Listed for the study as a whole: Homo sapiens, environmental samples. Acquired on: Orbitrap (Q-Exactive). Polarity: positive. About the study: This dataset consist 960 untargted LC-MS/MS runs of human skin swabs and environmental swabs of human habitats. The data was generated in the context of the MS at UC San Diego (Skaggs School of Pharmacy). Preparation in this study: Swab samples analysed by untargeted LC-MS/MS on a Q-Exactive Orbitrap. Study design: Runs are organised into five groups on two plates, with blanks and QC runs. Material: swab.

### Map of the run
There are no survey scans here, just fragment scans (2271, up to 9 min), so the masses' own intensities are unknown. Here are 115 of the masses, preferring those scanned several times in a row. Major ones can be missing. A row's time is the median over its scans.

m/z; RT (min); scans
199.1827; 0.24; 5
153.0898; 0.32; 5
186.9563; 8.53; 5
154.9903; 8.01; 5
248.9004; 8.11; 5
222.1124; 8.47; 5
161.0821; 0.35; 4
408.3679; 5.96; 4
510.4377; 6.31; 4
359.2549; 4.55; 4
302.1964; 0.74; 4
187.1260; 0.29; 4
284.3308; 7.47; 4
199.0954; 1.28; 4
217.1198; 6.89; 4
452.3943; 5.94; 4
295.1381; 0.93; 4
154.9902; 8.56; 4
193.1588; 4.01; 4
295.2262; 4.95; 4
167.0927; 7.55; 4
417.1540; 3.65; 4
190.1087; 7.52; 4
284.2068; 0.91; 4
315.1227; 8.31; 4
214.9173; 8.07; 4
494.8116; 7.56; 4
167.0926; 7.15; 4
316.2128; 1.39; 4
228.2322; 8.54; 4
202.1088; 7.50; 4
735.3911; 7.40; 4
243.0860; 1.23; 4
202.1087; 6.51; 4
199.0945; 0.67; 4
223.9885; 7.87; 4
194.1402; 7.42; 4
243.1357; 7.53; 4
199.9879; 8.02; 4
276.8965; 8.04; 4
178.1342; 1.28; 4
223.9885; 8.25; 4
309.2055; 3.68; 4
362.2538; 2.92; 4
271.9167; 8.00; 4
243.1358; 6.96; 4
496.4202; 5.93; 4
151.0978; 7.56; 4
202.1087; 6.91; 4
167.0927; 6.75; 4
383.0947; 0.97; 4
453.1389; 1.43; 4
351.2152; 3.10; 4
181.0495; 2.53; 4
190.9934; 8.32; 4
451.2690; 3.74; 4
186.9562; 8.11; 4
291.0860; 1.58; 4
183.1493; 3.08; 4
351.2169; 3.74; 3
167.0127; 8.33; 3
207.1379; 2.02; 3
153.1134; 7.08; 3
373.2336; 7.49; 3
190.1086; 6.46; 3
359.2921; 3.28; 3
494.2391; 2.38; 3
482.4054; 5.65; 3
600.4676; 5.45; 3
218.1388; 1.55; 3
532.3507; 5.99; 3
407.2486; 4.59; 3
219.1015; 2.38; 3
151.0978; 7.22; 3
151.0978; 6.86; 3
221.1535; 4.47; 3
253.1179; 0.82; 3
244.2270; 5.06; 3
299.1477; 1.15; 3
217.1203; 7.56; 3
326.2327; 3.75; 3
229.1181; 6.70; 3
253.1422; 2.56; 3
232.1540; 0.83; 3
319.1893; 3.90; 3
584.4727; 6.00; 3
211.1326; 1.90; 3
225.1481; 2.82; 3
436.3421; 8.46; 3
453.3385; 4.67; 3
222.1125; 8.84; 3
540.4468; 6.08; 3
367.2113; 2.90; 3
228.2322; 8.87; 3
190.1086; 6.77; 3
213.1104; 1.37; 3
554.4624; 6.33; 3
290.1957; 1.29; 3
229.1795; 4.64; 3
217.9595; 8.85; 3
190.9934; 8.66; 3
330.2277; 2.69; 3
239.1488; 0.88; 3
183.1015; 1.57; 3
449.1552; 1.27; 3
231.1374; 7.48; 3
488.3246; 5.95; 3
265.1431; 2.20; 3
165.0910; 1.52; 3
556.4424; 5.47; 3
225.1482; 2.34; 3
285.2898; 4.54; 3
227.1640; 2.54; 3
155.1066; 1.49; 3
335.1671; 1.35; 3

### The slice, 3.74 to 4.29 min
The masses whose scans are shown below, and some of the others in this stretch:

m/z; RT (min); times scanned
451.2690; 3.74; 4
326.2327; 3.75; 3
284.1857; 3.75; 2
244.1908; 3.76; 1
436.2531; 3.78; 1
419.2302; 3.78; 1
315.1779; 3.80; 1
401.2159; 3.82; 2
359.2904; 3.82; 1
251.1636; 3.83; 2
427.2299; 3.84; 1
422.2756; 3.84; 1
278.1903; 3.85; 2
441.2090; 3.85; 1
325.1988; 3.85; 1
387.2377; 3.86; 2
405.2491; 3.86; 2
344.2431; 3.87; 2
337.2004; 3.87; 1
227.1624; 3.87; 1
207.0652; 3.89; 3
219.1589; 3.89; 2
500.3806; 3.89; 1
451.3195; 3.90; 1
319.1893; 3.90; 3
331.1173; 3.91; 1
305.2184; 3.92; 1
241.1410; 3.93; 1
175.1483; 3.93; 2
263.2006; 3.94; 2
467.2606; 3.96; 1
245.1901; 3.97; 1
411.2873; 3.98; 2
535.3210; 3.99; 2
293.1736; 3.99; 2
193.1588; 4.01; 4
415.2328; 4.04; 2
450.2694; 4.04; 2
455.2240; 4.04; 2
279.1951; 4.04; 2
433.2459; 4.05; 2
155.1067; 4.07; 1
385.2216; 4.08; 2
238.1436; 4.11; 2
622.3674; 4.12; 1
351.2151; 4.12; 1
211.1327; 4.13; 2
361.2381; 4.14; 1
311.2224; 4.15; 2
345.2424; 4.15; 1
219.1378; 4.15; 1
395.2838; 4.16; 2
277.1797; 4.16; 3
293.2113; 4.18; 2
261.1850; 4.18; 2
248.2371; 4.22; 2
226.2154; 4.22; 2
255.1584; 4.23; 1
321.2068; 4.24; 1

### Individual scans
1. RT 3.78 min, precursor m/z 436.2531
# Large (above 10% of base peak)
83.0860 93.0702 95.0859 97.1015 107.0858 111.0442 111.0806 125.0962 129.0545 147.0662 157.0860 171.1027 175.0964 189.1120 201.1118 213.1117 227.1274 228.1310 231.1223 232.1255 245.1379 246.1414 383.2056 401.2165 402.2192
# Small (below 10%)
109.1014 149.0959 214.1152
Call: Mass differences fit H2O + NH3 to 401.2165. Tentative composition C20H38NO9+.

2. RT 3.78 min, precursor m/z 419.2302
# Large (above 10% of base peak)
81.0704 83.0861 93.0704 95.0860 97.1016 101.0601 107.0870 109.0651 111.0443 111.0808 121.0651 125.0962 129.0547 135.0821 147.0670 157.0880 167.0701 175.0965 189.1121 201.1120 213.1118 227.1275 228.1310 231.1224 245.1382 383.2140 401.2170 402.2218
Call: Fragments with one fitting formula: 129.0547 C6H9O3+, 125.0962 C8H13O+, 111.0808 C7H11O+, 97.1016 C7H13+, 83.0861 C6H11+.

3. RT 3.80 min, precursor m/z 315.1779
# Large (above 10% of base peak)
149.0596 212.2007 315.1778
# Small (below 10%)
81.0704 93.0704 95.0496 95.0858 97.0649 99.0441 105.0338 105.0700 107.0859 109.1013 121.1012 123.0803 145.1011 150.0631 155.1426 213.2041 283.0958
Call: The ion is C14H28NaO6+. This ion alone may not settle the call.

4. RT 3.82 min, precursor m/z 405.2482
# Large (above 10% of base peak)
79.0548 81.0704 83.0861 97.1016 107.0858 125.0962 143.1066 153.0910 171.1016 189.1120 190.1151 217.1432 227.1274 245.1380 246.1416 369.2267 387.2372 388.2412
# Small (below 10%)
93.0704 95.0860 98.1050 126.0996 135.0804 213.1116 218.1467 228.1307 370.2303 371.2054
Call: Mass differences fit H2O to 387.2372, 2 H2O to 369.2267. Tentative composition C20H37O8+.

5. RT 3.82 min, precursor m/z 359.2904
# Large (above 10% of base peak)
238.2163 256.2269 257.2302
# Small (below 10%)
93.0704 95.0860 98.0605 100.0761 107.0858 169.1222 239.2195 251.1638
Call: Fragments with one fitting formula: 98.0605 C5H8NO+. Tentative formulas, best first: C19H39N2O4+ 0.44. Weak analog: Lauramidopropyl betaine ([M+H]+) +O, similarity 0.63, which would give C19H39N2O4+.

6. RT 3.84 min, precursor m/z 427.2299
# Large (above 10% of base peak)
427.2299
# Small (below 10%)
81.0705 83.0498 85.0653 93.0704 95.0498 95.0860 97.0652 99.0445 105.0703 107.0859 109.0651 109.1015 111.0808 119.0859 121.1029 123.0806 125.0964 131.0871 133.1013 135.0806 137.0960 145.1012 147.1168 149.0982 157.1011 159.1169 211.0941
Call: Tentative composition C20H36NaO8+.

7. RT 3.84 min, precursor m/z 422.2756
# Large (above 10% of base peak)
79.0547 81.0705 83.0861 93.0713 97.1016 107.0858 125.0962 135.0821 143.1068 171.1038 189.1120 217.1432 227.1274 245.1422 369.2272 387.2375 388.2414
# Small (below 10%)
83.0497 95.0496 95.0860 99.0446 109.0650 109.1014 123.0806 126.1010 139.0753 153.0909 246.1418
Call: Tentative composition C20H40NO8+.

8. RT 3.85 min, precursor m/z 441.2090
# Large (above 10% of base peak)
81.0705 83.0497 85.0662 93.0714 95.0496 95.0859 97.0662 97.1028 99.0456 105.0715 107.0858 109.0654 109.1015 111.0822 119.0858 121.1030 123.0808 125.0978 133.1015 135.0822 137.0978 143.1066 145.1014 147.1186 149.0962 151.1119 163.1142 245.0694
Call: Fragments with one fitting formula: 143.1066 C8H15O2+, 109.0654 C7H9O+, 107.0858 C8H11+, 95.0859 C7H11+, 81.0705 C6H9+.

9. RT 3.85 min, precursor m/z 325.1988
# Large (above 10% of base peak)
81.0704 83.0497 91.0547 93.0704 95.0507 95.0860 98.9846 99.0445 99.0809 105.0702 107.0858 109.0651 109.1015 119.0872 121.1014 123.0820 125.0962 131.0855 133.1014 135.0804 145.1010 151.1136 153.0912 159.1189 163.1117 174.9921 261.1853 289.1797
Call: Tentative composition C18H29O5+.

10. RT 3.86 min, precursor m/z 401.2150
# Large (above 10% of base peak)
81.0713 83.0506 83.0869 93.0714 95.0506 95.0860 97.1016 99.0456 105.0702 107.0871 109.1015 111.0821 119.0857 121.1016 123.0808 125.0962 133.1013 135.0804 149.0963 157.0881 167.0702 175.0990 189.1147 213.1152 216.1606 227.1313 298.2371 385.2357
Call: Fragments with one fitting formula: 149.0963 C10H13O+, 125.0962 C8H13O+, 109.1015 C8H13+, 97.1016 C7H13+, 95.0860 C7H11+.

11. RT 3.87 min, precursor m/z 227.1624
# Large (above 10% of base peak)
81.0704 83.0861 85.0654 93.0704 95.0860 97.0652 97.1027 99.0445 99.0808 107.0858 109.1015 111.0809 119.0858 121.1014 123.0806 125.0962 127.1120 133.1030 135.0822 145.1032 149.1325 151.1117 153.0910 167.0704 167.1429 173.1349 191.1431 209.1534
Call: Fragments with one fitting formula: 167.1429 C11H19O+, 151.1117 C10H15O+, 149.1325 C11H17+, 125.0962 C8H13O+, 123.0806 C8H11O+.

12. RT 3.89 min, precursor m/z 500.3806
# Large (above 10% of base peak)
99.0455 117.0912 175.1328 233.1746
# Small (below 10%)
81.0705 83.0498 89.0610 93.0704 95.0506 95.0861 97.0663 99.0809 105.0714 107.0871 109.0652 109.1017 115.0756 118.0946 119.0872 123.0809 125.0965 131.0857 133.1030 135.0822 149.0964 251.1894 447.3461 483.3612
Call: [M+NH4]+ of C24H50O9; a weak lead is PPG (8), CC(O)COC(C)COC(C)COC(C)COC(C)COC(C)COC(C)COC(C)CO or something close to it.
Possible structures for C24H50O9 [M+NH4]+ (probability): 22% PPG (8), CC(O)COC(C)COC(C)COC(C)COC(C)COC(C)COC(C)COC(C)CO; 4% CC(O)COC(C)COC(C)COC(C)COCC(C)OCC(C)OCC(C)OCC(C)O; 3% OCCCOCCCOCCCOCCCOCCCOCCCOCCCOCCCO; 71% other

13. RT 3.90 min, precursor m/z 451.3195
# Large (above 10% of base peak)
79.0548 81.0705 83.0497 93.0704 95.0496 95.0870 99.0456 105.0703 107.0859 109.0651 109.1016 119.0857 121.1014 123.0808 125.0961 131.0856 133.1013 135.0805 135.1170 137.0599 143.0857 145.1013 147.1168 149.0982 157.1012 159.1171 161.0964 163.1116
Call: Tentative composition C30H43O3+. This scan alone may not settle the call.

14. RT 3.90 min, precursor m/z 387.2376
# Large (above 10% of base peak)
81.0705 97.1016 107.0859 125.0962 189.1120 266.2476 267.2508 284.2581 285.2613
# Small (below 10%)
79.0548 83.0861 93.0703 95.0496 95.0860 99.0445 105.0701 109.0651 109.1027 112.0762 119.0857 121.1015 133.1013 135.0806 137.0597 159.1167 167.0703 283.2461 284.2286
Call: The ion is C20H35O7+. This scan alone may not settle the call.

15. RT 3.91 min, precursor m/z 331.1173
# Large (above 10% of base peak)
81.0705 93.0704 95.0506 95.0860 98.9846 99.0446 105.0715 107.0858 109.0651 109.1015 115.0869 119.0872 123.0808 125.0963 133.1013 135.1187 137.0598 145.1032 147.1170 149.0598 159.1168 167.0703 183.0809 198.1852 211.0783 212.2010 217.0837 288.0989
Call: Fragments with one fitting formula: 115.0869 C5H11N2O+, 107.0858 C8H11+, 95.0860 C7H11+, 93.0704 C7H9+, 81.0705 C6H9+.

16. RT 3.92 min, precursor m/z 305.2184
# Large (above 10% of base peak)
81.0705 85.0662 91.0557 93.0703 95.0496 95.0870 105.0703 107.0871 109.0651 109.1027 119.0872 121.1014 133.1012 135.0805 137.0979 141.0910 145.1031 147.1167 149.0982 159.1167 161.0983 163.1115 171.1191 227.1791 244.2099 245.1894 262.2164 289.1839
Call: Fragments with one fitting formula: 141.0910 C8H13O2+, 105.0703 C8H9+, 95.0496 C6H7O+, 93.0703 C7H9+, 81.0705 C6H9+.

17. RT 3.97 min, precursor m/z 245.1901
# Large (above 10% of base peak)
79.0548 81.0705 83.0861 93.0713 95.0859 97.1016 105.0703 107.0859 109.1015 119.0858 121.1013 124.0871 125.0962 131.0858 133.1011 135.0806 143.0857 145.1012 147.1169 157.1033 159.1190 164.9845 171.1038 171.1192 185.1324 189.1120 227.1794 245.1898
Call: The ion is C17H25O+.

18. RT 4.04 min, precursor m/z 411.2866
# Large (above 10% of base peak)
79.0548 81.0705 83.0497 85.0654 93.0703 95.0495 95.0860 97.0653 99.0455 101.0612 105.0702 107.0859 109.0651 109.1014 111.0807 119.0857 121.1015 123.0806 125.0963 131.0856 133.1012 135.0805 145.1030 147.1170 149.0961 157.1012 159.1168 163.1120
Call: Tentative composition C25H40NaO3+.

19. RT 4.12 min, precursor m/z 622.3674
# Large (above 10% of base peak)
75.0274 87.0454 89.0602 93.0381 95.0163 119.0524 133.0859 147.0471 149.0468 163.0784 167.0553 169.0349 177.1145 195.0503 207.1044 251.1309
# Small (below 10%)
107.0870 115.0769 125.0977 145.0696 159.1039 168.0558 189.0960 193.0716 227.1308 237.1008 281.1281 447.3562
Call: Fragments with one fitting formula: 133.0859 C6H13O3+, 89.0602 C4H9O2+.

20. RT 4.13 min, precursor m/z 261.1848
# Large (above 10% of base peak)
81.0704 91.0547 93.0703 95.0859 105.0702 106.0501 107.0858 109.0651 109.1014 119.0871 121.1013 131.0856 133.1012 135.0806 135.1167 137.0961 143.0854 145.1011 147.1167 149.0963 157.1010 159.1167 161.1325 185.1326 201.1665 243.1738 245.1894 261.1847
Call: The ion is C17H25O2+.

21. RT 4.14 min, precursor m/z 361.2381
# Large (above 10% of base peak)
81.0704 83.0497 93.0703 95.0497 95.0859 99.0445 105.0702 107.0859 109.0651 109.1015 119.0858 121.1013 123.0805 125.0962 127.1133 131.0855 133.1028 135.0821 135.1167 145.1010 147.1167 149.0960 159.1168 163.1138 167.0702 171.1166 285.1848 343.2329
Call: Level 3: related to the [M+H]+ ion of Norethandrolone, CCC1(O)CCC2C3CCC4=CC(=O)CCC4C3CCC21C, with +C2H2O2 (+58.0055 Da). So [M+H]+ of C22H32O4. The formula is firmer than the structure.

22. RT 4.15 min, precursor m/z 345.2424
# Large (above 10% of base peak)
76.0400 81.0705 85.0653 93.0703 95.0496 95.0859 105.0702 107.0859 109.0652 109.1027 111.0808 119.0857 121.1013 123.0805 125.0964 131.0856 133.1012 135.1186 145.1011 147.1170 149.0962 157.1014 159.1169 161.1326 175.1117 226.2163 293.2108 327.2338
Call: The ion is C22H33O3+.

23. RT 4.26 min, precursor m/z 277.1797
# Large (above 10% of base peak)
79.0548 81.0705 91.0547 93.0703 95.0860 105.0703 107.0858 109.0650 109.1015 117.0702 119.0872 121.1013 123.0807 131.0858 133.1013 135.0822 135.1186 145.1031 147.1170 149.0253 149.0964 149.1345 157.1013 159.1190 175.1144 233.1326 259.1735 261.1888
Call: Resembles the [M+H]+ spectrum of 8-[3-oxo-2-[(E)-pent-2-enyl]cyclopenten-1-yl]octanoic acid (CCC=CCC1=C(CCCCCCCC(=O)O)CCC1=O, m/z 293.2111); the precursor differs by -CH4. Formula C17H24O3, [M+H]+. The scaffold is a hypothesis.

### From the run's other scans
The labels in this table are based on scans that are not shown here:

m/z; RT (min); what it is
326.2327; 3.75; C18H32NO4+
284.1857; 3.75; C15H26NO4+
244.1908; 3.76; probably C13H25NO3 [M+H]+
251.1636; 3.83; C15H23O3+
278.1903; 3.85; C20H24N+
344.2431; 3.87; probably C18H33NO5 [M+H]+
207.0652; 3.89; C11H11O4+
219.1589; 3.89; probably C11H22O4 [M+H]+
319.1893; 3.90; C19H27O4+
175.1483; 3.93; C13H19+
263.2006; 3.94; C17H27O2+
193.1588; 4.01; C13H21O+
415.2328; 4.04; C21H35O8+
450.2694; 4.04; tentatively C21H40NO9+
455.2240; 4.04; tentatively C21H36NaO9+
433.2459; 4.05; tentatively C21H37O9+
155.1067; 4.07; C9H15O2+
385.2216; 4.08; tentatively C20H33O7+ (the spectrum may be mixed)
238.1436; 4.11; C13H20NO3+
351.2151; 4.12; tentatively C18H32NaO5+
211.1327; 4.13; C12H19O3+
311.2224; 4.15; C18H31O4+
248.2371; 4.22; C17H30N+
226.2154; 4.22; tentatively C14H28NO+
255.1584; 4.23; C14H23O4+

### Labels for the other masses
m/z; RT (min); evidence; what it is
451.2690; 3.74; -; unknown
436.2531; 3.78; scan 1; tentatively C20H38NO9+
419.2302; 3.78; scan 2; unknown
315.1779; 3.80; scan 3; probably C14H28NaO6+
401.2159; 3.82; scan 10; unknown
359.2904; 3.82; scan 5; unknown
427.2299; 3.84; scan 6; tentatively C20H36NaO8+
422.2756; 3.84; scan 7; tentatively C20H40NO8+
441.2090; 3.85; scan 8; unknown
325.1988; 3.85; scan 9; tentatively C18H29O5+
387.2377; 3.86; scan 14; probably C20H35O7+
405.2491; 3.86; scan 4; tentatively C20H37O8+
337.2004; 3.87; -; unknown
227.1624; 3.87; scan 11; unknown
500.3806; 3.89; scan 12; tentatively PPG (8) or an isomer, C24H50O9 [M+NH4]+, usually a lab contaminant
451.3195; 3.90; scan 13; tentatively C30H43O3+
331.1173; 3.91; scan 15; unknown
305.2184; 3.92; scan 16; unknown
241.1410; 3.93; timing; probably [M+Na]+ of the molecule that gives 219.1589 (C11H22O4)
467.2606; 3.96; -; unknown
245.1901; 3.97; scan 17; C17H25O+
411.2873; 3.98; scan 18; tentatively C25H40NaO3+
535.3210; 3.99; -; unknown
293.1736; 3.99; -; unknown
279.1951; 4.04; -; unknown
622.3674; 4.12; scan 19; unknown
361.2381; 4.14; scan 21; probably C22H32O4 [M+H]+
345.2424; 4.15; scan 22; C22H33O3+
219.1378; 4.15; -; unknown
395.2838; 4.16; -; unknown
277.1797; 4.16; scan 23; probably C17H24O3 [M+H]+
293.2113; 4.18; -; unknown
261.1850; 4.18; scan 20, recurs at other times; C17H25O2+ (perhaps background, or a peak's tail)
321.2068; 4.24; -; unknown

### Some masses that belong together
- At 3.89 min, 2 masses probably come from one molecule, C11H22O4: 219.1589 [M+H]+ and 241.1410 [M+Na]+.